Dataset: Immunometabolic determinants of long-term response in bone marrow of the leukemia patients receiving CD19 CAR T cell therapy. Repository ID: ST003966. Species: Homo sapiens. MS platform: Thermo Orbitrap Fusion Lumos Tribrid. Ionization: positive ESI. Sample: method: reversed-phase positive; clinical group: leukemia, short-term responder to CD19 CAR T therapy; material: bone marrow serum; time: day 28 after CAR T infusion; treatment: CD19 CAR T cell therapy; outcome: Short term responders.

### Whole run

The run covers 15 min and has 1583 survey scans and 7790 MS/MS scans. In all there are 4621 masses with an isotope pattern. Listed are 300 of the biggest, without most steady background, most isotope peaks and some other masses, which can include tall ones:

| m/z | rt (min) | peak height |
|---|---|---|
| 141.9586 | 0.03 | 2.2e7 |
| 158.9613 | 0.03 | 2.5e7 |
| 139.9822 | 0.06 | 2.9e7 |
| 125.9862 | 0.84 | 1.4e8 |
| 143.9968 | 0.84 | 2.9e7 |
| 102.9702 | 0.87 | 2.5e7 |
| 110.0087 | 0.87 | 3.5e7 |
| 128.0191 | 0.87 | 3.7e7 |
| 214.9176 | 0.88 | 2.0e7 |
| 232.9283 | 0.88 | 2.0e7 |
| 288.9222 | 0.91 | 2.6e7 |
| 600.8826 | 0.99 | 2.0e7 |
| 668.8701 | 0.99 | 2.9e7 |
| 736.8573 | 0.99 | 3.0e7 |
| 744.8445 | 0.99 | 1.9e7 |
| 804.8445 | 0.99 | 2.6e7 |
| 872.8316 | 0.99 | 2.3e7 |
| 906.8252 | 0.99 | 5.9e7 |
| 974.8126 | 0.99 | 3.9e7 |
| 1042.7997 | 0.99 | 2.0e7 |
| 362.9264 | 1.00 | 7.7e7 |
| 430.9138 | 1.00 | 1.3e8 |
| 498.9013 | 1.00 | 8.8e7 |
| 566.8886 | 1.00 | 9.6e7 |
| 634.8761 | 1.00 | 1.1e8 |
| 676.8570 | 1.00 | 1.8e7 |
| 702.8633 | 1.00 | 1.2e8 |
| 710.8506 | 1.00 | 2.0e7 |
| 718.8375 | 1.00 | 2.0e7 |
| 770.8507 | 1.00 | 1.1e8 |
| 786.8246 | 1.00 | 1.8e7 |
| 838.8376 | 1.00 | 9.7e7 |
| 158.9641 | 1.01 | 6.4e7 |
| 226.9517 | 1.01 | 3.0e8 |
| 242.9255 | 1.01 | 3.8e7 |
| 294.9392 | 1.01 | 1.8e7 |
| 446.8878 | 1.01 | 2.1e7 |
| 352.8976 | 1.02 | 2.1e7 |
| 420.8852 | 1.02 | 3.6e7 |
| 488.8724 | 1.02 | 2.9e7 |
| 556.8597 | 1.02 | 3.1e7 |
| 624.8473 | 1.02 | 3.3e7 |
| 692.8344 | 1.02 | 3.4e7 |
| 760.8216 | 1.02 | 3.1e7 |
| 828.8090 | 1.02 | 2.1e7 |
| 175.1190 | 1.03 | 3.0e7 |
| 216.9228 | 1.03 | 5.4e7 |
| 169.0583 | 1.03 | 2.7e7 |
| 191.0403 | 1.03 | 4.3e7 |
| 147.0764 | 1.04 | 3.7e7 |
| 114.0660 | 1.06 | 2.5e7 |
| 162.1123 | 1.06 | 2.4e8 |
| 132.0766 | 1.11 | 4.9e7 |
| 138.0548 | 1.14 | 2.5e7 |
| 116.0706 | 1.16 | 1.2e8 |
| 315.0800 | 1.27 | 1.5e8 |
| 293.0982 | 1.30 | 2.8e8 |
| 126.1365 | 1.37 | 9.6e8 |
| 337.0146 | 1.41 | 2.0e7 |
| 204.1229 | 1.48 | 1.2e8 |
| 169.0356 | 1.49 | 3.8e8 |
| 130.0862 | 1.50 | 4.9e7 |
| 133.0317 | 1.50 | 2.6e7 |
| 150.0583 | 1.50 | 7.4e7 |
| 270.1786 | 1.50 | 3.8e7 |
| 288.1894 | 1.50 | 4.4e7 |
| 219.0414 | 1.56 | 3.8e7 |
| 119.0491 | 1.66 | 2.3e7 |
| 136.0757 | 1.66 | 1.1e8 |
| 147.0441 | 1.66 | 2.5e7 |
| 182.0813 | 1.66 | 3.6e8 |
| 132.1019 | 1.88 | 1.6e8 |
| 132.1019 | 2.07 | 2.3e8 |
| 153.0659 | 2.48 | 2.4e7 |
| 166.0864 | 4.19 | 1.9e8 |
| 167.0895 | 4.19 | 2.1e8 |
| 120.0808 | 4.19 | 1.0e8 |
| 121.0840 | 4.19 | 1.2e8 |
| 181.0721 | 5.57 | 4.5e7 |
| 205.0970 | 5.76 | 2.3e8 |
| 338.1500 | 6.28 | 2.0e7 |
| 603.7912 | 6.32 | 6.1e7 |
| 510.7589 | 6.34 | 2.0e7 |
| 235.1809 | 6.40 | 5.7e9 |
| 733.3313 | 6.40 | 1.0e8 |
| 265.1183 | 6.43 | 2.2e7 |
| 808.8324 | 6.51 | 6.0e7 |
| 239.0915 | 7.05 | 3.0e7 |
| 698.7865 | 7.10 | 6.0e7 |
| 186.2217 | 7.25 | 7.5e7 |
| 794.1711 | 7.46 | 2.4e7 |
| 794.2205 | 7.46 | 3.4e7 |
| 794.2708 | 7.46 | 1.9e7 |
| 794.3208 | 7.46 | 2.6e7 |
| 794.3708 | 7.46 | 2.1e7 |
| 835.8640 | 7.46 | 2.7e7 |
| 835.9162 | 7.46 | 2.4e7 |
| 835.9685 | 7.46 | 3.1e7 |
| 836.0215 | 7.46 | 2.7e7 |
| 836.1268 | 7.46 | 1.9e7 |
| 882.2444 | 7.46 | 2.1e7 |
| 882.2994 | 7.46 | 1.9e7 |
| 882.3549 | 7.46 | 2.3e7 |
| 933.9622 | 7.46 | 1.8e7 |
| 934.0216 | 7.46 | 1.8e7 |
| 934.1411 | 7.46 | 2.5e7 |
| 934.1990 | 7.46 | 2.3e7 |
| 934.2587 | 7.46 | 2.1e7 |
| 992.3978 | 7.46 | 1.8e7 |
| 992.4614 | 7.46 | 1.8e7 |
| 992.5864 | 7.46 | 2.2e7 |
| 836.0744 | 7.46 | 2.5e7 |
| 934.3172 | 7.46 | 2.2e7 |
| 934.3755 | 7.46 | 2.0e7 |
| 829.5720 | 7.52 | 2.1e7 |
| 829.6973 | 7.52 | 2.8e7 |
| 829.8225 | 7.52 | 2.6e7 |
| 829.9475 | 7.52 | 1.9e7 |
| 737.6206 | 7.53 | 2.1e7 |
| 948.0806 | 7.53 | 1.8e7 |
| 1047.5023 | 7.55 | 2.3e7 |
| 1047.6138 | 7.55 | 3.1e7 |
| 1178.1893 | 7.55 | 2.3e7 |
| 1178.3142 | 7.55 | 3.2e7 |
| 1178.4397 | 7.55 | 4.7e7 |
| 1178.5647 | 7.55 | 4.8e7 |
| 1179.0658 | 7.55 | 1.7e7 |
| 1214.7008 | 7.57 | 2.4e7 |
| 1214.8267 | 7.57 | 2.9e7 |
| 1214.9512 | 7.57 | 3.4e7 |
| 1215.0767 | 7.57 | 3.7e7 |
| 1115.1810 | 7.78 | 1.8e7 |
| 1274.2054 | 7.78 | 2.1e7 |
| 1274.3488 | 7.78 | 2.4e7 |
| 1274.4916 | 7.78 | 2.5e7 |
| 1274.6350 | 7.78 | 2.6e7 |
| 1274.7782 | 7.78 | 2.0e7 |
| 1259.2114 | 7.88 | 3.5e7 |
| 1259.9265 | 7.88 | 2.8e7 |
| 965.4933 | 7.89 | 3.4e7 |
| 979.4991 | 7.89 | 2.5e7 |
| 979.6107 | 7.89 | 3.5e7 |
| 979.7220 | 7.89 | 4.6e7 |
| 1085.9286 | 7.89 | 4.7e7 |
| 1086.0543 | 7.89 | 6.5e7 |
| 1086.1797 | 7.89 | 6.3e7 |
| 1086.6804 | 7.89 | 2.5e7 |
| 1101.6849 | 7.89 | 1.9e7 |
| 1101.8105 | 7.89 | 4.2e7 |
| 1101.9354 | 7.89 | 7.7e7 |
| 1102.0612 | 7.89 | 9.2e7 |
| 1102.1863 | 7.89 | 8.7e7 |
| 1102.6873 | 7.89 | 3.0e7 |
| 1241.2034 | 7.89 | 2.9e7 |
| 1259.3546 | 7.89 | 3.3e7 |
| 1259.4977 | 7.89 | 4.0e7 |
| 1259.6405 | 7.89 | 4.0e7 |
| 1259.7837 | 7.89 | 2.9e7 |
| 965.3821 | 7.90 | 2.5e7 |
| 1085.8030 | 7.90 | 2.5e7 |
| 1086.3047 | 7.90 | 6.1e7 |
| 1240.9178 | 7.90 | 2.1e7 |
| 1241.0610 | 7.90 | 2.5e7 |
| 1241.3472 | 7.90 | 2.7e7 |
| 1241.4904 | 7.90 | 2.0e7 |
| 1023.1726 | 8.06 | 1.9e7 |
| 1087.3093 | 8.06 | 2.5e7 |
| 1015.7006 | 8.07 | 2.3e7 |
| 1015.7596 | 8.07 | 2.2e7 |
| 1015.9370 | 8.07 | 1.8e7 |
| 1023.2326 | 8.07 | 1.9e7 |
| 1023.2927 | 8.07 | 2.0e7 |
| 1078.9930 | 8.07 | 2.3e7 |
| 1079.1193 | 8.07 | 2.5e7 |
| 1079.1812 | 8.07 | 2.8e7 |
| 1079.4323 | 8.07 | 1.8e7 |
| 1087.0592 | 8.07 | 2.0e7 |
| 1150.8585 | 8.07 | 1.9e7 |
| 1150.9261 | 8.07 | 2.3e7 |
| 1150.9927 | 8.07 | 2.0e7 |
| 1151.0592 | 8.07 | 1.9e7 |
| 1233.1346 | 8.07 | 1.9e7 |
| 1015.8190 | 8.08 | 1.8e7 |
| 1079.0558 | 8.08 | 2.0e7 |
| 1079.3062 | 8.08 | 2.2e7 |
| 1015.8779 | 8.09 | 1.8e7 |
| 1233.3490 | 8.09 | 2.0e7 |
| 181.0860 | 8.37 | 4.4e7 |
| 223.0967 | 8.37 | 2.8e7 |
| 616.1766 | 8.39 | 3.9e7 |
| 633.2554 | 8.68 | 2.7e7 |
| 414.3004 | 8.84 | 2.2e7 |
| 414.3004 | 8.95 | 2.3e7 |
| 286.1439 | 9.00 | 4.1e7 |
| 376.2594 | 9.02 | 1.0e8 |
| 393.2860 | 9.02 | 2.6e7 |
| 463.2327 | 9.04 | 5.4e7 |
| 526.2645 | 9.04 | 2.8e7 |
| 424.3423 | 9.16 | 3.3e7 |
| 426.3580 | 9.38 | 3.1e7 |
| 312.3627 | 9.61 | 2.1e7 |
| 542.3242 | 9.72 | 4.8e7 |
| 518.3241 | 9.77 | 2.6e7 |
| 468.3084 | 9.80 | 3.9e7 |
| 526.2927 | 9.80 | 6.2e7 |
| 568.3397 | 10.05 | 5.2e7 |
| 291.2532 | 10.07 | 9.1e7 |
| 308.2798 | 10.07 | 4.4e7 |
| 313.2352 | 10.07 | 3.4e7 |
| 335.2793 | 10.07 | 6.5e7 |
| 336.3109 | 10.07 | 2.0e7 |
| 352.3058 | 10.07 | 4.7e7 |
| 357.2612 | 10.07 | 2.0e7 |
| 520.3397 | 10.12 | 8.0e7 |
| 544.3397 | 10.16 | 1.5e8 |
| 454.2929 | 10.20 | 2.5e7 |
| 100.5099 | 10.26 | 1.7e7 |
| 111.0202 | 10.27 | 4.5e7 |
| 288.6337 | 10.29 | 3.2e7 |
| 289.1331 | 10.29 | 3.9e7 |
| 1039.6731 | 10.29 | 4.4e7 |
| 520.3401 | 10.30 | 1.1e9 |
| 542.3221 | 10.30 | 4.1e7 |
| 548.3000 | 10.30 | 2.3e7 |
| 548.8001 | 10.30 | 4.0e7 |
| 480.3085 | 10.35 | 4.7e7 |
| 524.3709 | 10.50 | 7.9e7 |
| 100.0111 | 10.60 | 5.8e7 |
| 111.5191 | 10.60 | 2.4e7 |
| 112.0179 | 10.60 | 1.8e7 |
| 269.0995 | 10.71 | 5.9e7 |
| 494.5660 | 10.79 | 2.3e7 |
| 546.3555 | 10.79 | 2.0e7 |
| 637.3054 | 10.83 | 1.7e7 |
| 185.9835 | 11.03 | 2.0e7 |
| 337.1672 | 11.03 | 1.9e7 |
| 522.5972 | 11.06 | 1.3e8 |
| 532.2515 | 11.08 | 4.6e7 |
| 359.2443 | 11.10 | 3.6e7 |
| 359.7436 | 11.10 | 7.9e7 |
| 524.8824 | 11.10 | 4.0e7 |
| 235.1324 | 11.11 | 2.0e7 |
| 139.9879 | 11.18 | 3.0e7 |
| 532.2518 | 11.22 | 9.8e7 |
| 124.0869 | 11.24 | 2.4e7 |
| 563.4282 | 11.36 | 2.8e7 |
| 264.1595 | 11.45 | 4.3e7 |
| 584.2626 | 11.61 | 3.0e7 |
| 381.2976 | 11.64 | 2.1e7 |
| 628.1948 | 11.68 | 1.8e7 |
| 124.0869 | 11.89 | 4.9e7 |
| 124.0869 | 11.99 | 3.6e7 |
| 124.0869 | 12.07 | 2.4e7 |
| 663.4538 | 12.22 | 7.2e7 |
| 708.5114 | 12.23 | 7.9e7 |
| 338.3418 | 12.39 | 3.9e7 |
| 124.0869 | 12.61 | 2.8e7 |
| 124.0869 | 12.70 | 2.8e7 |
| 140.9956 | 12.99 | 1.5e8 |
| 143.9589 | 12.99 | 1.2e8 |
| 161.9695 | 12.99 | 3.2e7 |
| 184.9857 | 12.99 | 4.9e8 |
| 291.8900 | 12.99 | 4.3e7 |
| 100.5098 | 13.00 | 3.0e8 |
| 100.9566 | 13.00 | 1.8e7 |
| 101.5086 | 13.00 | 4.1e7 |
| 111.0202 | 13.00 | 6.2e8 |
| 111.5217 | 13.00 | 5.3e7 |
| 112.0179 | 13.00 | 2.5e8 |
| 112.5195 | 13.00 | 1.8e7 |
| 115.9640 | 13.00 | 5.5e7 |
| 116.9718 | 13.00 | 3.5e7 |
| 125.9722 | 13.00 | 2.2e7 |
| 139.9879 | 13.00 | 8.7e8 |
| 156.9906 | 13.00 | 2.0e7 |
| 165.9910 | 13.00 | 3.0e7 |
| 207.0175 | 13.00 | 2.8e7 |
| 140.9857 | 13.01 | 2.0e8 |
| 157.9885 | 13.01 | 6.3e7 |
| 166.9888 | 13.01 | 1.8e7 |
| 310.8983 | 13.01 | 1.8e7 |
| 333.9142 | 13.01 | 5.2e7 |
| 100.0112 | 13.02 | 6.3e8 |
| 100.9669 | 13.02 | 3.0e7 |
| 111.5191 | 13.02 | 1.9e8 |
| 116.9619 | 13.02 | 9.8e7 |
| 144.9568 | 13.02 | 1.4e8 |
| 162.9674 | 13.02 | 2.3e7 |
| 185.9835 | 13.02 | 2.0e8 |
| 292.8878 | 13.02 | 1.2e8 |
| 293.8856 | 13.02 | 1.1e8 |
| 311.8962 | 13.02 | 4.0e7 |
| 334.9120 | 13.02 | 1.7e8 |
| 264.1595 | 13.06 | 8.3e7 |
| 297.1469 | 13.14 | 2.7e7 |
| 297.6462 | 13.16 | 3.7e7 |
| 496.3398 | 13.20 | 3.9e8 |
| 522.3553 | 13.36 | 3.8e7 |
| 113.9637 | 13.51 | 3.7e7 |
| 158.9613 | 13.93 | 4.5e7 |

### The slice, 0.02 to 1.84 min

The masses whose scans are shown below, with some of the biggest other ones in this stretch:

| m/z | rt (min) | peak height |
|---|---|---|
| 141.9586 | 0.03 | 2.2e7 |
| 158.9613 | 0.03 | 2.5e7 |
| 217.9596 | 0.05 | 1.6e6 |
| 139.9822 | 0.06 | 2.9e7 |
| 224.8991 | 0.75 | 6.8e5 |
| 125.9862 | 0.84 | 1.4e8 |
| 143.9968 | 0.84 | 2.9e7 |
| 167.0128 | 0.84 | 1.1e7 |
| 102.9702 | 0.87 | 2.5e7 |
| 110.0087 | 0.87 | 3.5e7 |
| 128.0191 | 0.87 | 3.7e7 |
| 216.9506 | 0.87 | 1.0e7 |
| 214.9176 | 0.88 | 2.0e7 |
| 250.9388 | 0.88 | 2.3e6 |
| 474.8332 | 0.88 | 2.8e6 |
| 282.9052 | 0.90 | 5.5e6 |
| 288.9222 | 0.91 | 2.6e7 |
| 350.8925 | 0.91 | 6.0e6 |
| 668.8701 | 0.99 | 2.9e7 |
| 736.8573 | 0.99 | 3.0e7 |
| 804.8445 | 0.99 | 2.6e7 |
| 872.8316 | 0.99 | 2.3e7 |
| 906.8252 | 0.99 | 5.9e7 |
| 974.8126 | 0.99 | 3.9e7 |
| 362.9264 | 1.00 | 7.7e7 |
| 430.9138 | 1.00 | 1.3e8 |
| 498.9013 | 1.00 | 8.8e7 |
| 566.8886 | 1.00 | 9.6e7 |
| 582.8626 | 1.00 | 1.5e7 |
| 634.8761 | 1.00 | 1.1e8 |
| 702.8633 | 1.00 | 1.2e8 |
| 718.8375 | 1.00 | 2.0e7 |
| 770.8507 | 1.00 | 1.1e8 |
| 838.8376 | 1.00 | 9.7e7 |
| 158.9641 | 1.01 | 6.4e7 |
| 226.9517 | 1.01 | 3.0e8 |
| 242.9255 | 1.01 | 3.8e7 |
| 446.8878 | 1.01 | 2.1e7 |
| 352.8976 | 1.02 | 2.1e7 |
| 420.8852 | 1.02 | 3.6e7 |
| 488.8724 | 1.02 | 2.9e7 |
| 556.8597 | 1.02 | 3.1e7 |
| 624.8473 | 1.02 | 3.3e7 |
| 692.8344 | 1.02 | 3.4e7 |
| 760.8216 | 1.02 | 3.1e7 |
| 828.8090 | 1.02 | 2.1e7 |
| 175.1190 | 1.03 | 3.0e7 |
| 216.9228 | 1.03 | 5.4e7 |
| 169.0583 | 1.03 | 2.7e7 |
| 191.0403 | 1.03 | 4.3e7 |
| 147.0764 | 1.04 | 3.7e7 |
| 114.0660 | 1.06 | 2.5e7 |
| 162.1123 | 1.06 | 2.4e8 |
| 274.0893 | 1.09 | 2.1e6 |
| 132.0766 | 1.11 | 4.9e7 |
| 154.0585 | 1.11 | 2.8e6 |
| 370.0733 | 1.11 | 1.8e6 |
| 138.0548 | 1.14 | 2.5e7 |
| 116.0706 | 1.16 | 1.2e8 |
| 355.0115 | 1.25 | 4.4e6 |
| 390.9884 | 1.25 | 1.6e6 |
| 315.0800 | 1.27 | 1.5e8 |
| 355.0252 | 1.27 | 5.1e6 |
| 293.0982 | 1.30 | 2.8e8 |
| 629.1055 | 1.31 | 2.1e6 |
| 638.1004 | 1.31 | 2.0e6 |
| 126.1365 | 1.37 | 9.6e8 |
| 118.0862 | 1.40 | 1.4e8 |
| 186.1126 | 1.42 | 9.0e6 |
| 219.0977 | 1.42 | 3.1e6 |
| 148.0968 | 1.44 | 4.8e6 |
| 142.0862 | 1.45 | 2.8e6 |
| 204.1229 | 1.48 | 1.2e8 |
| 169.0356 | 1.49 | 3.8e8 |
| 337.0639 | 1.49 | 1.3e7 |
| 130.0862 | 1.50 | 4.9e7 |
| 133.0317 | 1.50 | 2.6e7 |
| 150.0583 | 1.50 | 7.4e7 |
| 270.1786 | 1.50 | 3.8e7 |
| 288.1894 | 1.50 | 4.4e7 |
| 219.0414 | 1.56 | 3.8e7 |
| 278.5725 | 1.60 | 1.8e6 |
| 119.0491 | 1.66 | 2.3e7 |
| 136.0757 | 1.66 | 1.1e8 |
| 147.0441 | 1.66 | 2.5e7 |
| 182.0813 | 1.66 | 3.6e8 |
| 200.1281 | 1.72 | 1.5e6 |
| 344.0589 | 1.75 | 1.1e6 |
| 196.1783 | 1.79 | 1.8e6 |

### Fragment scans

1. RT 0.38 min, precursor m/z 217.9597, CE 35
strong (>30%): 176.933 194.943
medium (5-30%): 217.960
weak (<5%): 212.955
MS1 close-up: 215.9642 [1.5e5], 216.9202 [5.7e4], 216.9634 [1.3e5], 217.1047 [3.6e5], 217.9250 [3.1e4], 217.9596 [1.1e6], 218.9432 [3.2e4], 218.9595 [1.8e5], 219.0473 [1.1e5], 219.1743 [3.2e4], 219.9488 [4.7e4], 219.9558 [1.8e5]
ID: Probably not a sample metabolite as such: salt cluster ion, C4H7NO3NaK2+.

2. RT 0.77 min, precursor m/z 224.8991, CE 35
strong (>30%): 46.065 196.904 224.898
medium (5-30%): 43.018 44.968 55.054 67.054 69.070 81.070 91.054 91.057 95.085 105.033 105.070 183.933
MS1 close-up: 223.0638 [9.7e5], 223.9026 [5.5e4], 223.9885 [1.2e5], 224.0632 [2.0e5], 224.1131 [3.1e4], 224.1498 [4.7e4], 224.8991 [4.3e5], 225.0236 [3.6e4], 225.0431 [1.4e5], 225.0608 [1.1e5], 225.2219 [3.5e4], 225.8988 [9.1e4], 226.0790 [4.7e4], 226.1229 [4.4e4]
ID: Precursor loses CO to 196.904. Formula: undetermined. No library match.

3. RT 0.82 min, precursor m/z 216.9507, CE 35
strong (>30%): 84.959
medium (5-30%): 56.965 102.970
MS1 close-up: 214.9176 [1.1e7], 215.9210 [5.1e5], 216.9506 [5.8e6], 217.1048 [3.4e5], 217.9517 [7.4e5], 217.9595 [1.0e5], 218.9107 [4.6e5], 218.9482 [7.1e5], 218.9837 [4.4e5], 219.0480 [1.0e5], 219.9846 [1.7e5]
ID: Likely inorganic or metal-containing ion.

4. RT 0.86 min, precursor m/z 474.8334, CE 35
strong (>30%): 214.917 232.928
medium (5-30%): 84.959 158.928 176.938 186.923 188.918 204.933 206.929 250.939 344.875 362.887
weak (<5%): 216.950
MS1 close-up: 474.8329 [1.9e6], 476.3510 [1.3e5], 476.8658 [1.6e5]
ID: Likely inorganic or metal-containing ion.

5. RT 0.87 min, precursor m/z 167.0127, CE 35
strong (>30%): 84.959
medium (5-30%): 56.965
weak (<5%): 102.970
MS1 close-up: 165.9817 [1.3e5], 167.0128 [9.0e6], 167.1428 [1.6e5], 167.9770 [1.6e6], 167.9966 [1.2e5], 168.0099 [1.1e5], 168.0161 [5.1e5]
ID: Likely inorganic or metal-containing ion.

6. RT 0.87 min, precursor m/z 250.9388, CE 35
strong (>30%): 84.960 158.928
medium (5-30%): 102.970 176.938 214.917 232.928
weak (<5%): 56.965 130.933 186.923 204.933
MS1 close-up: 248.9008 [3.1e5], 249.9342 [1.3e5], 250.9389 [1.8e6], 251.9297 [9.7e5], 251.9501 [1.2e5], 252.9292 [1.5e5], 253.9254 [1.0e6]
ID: Likely inorganic or metal-containing ion.

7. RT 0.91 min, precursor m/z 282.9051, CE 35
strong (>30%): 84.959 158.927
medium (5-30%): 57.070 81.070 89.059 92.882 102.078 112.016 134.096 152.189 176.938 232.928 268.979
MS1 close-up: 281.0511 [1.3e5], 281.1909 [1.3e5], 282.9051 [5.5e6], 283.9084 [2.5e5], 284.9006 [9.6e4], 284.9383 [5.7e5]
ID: Likely inorganic or metal-containing ion.

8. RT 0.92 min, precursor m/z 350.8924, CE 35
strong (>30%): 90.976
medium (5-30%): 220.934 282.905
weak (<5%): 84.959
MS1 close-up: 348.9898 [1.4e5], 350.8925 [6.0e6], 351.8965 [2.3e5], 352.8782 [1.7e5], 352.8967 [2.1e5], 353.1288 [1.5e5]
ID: Likely inorganic or metal-containing ion.

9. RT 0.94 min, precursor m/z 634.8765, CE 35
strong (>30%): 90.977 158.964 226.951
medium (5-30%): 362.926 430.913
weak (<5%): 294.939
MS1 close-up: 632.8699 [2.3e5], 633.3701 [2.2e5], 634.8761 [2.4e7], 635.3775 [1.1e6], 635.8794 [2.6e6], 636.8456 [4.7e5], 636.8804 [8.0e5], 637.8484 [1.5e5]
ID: Likely salt cluster ion.

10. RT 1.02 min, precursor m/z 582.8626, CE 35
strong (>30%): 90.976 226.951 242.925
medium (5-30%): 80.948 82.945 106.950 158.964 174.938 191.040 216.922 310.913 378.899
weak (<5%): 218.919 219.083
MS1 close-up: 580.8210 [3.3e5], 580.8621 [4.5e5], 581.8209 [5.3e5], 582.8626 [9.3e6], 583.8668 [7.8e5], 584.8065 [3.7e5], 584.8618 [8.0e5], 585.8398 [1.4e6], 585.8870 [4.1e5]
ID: Likely inorganic or metal-containing ion.

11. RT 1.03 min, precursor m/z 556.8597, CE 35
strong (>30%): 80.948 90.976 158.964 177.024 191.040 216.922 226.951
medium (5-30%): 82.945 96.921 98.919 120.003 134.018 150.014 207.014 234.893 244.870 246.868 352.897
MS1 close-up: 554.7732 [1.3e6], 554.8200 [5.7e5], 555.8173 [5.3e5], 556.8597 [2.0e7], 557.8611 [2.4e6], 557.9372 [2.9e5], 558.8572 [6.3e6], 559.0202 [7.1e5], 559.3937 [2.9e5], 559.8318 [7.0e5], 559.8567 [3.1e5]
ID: Likely inorganic or metal-containing ion.

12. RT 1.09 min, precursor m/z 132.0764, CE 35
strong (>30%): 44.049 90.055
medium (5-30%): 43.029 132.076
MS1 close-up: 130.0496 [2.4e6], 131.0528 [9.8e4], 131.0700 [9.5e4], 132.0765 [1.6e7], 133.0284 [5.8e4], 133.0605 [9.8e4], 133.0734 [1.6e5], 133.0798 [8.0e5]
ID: Putatively Creatine (C4H9N3O2, [M+H]+): CN(CC(=O)O)C(=N)N.
Peaks:
- 132.076 C4H10N3O2+ (precursor)
- 90.055 C3H8NO2+ (loss of CH2N2)
- 44.049 C2H6N+ (loss of C2H4N2O2)

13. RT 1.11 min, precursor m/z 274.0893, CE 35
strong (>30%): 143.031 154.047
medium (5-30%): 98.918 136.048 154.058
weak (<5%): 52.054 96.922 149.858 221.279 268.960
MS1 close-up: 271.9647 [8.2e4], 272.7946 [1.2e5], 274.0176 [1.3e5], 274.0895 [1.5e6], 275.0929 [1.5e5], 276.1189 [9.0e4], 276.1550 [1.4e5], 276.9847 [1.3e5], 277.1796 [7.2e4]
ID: [M+Na]+ of C9H17NO7; best candidate, uncertain: CC(NC(C=O)C(O)C(O)C(O)CO)C(=O)O.
Peaks:
- 154.047 C5H9NNaO3+
- 143.031 C4H8NaO4+
Ranked candidates for C9H17NO7 [M+Na]+:
- CC(NC(C=O)C(O)C(O)C(O)CO)C(=O)O (69%)
- CC(NC1C(O)OC(CO)C(O)C1O)C(=O)O (in silico) (3%)
- something else (28%)

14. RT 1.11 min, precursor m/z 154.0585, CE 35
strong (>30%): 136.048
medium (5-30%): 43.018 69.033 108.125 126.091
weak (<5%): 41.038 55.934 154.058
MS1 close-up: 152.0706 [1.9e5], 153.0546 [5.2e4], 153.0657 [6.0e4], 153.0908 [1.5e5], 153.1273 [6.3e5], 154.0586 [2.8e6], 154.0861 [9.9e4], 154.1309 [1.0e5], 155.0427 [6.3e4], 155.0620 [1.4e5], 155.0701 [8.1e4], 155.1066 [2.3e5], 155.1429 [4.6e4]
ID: Elutes with scan 12, and the two masses fit one molecule, C4H9N3O2, as [M+H]+ there and [M+Na]+ here. [M+Na]+ of C4H9N3O2; best candidate, uncertain: Creatine, CN(CC(=O)O)C(=N)N.
Peaks:
- 154.058 C4H9N3NaO2+ (precursor)
- 136.048 C4H7N3NaO+ (loss of H2O)
- 43.018 C2H3O+
- 41.038 C3H5+
Ranked candidates for C4H9N3O2 [M+Na]+:
- Creatine, CN(CC(=O)O)C(=N)N (69%)
- something else (31%)

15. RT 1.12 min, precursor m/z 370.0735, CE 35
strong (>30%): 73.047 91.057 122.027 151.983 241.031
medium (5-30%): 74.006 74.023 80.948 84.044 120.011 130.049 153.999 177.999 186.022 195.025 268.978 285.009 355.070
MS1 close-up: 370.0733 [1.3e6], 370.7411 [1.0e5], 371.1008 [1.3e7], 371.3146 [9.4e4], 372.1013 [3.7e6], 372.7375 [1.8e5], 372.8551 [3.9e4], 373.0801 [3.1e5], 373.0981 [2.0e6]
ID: Ion C11H20N3O7S2+, likely [M+H]+ of C11H19N3O7S2; structure open. Class: Carboxylic acids and derivatives.
Peaks:
- 285.009 C8H13O7S2+ (loss of C3H7N3)
- 268.978 C7H9O7S2+
- 241.031 C6H13N2O4S2+
- 195.025 C5H11N2O2S2+
- 186.022 C7H8NO3S+
- 153.999 C3H8NO2S2+
- 130.049 C5H8NO3+
- 122.027 C3H8NO2S+
- 120.011 C3H6NO2S+
- 91.057 C4H11S+
- 84.044 C4H6NO+
- 74.023 C2H4NO2+
- 74.006 C2H4NS+
Ranked candidates for C11H19N3O7S2 [M+H]+:
- NC(CCC(=O)NC(CSSCC(N)C(=O)O)C(=O)O)C(=O)O (50%)
- something else (50%)

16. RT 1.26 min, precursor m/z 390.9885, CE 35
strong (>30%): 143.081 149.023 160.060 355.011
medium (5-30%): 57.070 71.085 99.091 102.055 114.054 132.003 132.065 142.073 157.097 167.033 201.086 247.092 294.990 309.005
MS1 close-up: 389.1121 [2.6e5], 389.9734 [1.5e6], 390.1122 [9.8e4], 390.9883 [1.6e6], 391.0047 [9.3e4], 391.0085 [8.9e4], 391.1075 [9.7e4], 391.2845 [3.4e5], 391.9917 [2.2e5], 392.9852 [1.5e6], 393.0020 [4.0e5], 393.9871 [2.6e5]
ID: Precursor loses HCl to 355.011. By mass alone: 160.060 C6H10NO4+, 157.097 C7H13N2O2+, 143.081 C6H11N2O2+, 132.065 C5H10NO3+, 114.054 C5H8NO2+, 102.055 C4H8NO2+, 99.091 C5H11N2+, 71.085 C5H11+, 57.070 C4H9+. Formula: undetermined. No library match.

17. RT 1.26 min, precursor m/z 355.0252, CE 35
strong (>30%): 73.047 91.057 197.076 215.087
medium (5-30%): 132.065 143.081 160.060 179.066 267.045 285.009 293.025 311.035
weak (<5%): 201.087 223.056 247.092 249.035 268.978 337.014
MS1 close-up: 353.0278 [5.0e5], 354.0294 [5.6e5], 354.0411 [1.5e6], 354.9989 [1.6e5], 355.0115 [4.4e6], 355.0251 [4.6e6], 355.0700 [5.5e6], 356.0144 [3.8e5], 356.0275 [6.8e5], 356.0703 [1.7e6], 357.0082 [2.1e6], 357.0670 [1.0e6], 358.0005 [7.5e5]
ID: By mass alone: 143.081 C6H11N2O2+, 132.065 C5H10NO3+. Formula: undetermined. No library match. The spectrum may be mixed.

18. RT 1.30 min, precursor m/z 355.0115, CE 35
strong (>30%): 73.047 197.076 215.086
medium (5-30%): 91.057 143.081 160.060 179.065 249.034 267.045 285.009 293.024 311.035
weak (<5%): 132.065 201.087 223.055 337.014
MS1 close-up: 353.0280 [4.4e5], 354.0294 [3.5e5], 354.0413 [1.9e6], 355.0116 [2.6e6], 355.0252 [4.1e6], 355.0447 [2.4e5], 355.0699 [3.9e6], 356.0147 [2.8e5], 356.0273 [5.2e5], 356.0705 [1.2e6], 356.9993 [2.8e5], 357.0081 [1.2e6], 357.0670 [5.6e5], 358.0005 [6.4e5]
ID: By mass alone: 143.081 C6H11N2O2+. Formula: undetermined. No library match. The spectrum may be mixed.

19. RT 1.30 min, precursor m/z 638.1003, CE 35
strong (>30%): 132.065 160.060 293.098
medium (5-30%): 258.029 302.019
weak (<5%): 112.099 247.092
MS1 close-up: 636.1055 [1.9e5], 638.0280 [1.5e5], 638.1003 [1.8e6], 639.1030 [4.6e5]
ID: By mass alone: 160.060 C6H10NO4+, 132.065 C5H10NO3+. Formula: undetermined. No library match.

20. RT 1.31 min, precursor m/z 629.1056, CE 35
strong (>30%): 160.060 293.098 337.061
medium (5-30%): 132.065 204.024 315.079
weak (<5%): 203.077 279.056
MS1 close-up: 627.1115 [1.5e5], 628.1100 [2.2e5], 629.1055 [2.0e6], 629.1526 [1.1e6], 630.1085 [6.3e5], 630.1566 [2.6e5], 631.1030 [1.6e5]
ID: Tentative formulas, best first: C19H25N4O20+, score 0.53. The first would be C19H24N4O20 as [M+H]+. Assuming C19H25N4O20+: peaks explained: 337.061 C9H13N4O10+, 293.098 C10H17N2O8+, 204.024 C5H6N3O6+, 160.060 C6H10NO4+, 132.065 C5H10NO3+. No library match.

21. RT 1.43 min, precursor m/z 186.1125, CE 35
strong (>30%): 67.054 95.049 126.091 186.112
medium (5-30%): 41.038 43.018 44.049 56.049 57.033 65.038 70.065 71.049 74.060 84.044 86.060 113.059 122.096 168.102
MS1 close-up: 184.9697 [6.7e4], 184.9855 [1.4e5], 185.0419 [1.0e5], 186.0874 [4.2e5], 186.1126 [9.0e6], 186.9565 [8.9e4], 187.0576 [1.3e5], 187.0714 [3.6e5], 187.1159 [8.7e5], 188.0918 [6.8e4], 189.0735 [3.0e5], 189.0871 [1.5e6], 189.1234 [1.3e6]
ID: The ion is C9H16NO3+.
Peaks:
- 186.112 C9H16NO3+ (precursor)
- 168.102 C9H14NO2+ (loss of H2O)
- 126.091 C7H12NO+ (loss of C2H4O2)
- 122.096 C8H12N+ (loss of CH2O2 + H2O)
- 113.059 C6H9O2+ (loss of C3H7NO)
- 95.049 C6H7O+ (loss of C3H9NO2)
- 86.060 C4H8NO+
- 84.044 C4H6NO+
- 74.060 C3H8NO+
- 71.049 C4H7O+
- 70.065 C4H8N+
- 67.054 C5H7+
- 65.038 C5H5+
- 57.033 C3H5O+
- 56.049 C3H6N+
- 44.049 C2H6N+
- 43.018 C2H3O+
- 41.038 C3H5+

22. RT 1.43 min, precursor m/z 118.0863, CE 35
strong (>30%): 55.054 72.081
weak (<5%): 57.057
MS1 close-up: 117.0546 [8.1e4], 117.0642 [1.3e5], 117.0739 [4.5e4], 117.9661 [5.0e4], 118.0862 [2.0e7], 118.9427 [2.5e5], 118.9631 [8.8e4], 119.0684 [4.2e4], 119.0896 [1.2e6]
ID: The ion is C5H12NO2+.
Peaks:
- 72.081 C4H10N+ (loss of CH2O2)
- 55.054 C4H7+ (loss of CH5NO2)

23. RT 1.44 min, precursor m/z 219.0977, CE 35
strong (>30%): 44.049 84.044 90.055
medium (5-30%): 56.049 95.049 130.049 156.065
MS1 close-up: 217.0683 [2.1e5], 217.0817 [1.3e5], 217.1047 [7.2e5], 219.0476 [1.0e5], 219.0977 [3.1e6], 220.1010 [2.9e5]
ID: [M+H]+ of Gamma-Glutamylalanine (C8H14N2O5); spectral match. C(C)(NC(=O)CCC(N)C(=O)O)C(=O)O.
Peaks:
- 156.065 C7H10NO3+ (loss of CH5NO2)
- 130.049 C5H8NO3+ (loss of C3H7NO2)
- 90.055 C3H8NO2+
- 84.044 C4H6NO+
- 56.049 C3H6N+
- 44.049 C2H6N+

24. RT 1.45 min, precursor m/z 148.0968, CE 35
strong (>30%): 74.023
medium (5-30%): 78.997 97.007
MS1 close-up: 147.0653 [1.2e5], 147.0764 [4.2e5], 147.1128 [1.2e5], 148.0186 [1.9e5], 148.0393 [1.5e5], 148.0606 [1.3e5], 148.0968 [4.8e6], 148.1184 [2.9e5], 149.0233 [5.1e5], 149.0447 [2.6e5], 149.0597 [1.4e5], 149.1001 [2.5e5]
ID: The ion is C6H14NO3+.
Peaks:
- 74.023 C2H4NO2+ (loss of C4H10O)

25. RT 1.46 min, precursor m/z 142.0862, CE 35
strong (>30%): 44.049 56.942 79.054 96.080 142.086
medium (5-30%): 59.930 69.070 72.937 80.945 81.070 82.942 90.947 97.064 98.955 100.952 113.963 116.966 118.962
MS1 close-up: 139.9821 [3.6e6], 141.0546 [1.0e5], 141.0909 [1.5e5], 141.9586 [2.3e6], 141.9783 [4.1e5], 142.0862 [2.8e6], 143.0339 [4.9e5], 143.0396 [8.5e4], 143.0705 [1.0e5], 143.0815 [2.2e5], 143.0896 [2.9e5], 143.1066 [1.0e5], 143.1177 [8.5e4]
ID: The ion is C7H12NO2+.
Peaks:
- 142.086 C7H12NO2+ (precursor)
- 97.064 C6H9O+ (loss of CH3NO)
- 96.080 C6H10N+ (loss of CH2O2)
- 81.070 C6H9+ (loss of CH3NO2)
- 79.054 C6H7+ (loss of CH5NO2)
- 69.070 C5H9+ (loss of C2H3NO2)
- 44.049 C2H6N+ (loss of C5H6O2)
Ranked candidates for C7H11NO2 [M+H]+:
- Icofungipen, C=C1CC(N)C(C(=O)O)C1 (18%)
- Hypoglycin A, C=C1CC1CC(N)C(=O)O (6%)
- something else (76%)

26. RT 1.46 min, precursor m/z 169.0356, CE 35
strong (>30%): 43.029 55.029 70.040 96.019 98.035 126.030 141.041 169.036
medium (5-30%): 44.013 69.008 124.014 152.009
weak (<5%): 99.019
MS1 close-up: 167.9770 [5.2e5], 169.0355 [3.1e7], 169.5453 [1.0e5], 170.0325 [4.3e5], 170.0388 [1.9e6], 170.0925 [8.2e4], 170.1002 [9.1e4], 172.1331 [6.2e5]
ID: Neutral formula C5H4N4O3 ([M+H]+); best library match Uric acid, SMILES Oc1nc(O)c2nc(O)[nH]c2n1. Stereochemistry is not determined.
Peaks:
- 169.036 C5H5N4O3+ (precursor)
- 141.041 C4H5N4O2+ (loss of CO)
- 126.030 C4H4N3O2+ (loss of HNCO)
- 124.014 C4H2N3O2+ (loss of CH3NO)
- 98.035 C3H4N3O+ (loss of C2HNO2)
- 96.019 C3H2N3O+ (loss of C2H3NO2)
- 69.008 C2HN2O+
- 55.029 C2H3N2+
- 44.013 CH2NO+

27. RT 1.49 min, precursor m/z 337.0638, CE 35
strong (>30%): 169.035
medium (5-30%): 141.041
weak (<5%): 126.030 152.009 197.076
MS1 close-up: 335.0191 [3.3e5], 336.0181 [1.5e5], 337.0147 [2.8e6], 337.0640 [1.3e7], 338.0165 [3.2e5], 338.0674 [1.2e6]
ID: Appears at about the same time as scan 26, and the two masses fit one molecule, C5H4N4O3, as [M+H]+ there and [2M+H]+ here. That would make the ion C10H9N8O6+.
Peaks:
- 169.035 C5H5N4O3+
- 141.041 C4H5N4O2+

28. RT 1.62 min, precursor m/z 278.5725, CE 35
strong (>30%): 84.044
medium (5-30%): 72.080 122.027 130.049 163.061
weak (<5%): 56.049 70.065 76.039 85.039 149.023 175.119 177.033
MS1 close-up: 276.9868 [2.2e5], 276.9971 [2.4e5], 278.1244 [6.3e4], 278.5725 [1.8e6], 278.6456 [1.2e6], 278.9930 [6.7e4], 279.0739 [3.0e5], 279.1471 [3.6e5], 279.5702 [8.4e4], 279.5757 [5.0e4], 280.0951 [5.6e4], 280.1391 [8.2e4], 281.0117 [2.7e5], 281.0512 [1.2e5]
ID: By mass alone: 72.080 C4H10N+. Formula: undetermined. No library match. The spectrum may be mixed.

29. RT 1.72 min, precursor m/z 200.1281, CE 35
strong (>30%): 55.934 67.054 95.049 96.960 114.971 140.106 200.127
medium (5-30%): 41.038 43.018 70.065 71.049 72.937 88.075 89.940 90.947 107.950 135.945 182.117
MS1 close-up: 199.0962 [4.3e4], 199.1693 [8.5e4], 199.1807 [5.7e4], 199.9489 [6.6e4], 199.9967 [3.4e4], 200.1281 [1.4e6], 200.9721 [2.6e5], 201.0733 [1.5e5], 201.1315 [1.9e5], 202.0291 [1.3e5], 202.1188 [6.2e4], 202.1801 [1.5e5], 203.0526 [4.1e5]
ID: Best ion formula, uncertain: C10H18NO3+. The call may need more than this one scan.

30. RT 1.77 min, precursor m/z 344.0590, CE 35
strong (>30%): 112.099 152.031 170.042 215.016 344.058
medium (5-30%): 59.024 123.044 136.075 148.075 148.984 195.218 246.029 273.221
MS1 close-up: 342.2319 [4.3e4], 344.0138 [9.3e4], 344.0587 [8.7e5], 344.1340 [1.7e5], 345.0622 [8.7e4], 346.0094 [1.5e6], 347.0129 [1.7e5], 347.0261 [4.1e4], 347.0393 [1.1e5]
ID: Best ion formula, uncertain: C11H15NNaO10+.
Peaks:
- 344.058 C11H15NNaO10+ (precursor)
- 215.016 C6H8NaO7+
- 170.042 C5H9NNaO4+
- 152.031 C5H7NNaO3+
- 148.075 C9H10NO+
- 136.075 C8H10NO+
- 123.044 C7H7O2+

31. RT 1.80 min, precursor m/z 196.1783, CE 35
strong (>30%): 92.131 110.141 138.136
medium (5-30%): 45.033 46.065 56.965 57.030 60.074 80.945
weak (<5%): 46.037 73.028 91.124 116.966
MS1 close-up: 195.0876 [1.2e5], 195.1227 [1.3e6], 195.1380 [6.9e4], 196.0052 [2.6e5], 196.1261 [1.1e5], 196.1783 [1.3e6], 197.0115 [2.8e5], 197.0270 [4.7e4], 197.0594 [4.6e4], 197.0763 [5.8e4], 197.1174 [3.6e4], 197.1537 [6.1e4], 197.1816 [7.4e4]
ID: By mass alone: 46.065 C2H8N+. Formula: undetermined. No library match.

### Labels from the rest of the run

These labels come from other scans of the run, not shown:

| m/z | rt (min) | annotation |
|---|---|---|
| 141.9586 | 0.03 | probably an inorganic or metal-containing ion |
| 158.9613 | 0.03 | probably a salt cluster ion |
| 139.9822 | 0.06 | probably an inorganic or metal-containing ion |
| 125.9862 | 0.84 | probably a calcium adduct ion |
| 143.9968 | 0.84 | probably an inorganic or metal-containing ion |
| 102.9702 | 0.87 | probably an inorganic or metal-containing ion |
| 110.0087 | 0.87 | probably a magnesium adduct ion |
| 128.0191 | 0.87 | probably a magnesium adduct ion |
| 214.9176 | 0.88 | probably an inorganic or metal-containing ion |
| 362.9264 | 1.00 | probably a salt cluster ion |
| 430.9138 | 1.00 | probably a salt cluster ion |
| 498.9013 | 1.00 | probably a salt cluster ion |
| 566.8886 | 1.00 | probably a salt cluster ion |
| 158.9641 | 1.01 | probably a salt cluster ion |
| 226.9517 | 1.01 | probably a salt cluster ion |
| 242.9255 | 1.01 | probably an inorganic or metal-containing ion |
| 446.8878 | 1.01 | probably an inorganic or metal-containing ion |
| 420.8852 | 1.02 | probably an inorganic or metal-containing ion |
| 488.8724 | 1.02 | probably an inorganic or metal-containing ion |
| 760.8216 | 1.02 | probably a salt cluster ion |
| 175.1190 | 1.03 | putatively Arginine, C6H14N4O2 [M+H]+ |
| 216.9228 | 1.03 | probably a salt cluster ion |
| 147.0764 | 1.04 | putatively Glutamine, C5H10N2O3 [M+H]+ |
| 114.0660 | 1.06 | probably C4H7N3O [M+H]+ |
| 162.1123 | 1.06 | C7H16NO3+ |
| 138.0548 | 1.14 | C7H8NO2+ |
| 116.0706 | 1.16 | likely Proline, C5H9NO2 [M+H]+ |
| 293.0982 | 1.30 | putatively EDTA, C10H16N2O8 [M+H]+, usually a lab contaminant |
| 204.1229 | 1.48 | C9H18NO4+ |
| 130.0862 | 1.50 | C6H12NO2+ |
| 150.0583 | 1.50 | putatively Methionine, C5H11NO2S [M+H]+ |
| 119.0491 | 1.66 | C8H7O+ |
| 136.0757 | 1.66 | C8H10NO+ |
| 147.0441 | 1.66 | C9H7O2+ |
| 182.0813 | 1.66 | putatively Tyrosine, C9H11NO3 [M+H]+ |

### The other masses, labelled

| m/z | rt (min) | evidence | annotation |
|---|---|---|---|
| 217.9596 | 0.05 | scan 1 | probably a salt cluster ion |
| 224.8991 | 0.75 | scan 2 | unlabelled |
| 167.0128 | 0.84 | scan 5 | probably an inorganic or metal-containing ion |
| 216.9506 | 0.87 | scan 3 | probably an inorganic or metal-containing ion |
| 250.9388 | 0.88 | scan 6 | probably an inorganic or metal-containing ion |
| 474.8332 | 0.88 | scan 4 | probably an inorganic or metal-containing ion |
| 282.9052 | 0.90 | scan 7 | probably an inorganic or metal-containing ion |
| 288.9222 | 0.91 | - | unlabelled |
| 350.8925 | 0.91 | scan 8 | probably an inorganic or metal-containing ion |
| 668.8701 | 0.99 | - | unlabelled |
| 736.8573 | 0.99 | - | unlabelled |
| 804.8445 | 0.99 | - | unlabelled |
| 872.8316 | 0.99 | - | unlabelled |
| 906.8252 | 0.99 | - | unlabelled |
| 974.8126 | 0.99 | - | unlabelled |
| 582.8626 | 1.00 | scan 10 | probably an inorganic or metal-containing ion |
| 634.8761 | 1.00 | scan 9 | probably a salt cluster ion |
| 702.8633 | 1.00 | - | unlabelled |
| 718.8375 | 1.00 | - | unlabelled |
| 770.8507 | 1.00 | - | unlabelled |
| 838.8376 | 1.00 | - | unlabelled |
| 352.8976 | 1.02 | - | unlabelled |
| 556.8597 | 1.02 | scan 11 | probably an inorganic or metal-containing ion |
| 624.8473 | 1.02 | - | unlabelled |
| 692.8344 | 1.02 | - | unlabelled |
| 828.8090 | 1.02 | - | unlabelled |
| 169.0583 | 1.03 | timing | probably [M+Na]+ of the molecule that gives 147.0764 (putatively Glutamine) |
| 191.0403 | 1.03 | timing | probably [M+2Na-H]+ of the molecule that gives 147.0764 (putatively Glutamine) |
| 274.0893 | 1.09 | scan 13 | tentatively CC(NC(C=O)C(O)C(O)C(O)CO)C(=O)O, C9H17NO7 [M+Na]+ |
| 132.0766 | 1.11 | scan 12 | putatively Creatine, C4H9N3O2 [M+H]+ |
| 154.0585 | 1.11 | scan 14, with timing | probably [M+Na]+ of the molecule that gives 132.0766 (putatively Creatine) |
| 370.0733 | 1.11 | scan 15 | probably C11H19N3O7S2 [M+H]+ |
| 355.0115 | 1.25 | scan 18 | unlabelled |
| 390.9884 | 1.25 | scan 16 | unlabelled |
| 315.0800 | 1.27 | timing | probably [M+Na]+ of the molecule that gives 293.0982 (putatively EDTA), usually a lab contaminant |
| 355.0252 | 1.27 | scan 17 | unlabelled |
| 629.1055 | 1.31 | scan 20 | unlabelled |
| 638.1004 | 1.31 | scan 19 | unlabelled |
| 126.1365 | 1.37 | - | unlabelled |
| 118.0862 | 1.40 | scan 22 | C5H12NO2+ |
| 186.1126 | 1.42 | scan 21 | C9H16NO3+ |
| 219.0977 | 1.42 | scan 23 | putatively Gamma-Glutamylalanine, C8H14N2O5 [M+H]+ |
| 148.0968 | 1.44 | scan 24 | C6H14NO3+ |
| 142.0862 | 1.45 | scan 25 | C7H12NO2+ |
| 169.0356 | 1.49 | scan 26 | putatively Uric acid, C5H4N4O3 [M+H]+ |
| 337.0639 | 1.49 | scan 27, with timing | probably [2M+H]+ of the molecule that gives 169.0356 (putatively Uric acid) |
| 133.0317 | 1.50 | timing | probably [M+H-NH3]+ of the molecule that gives 150.0583 (putatively Methionine) |
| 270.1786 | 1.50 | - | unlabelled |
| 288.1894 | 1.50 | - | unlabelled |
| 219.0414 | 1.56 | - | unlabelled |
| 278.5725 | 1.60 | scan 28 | unlabelled |
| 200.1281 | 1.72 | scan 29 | tentatively C10H18NO3+ |
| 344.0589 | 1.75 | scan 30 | tentatively C11H15NNaO10+ |
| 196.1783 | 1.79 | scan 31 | unlabelled |

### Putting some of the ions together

- At 1.04 min, 3 masses probably come from one molecule, putatively Glutamine (C5H10N2O3): 147.0764 [M+H]+, 169.0583 [M+Na]+ and 191.0403 [M+2Na-H]+.
- At 1.11 min, 2 masses probably come from one molecule, putatively Creatine (C4H9N3O2): 132.0766 [M+H]+ and 154.0585 [M+Na]+.
- At 1.30 min, 2 masses probably come from one molecule, putatively EDTA (C10H16N2O8), usually a lab contaminant: 293.0982 [M+H]+ and 315.0800 [M+Na]+.
- At 1.49 min, 2 masses probably come from one molecule, putatively Uric acid (C5H4N4O3): 169.0356 [M+H]+ and 337.0639 [2M+H]+.
- At 1.50 min, 2 masses probably come from one molecule, putatively Methionine (C5H11NO2S): 150.0583 [M+H]+ and 133.0317 [M+H-NH3]+.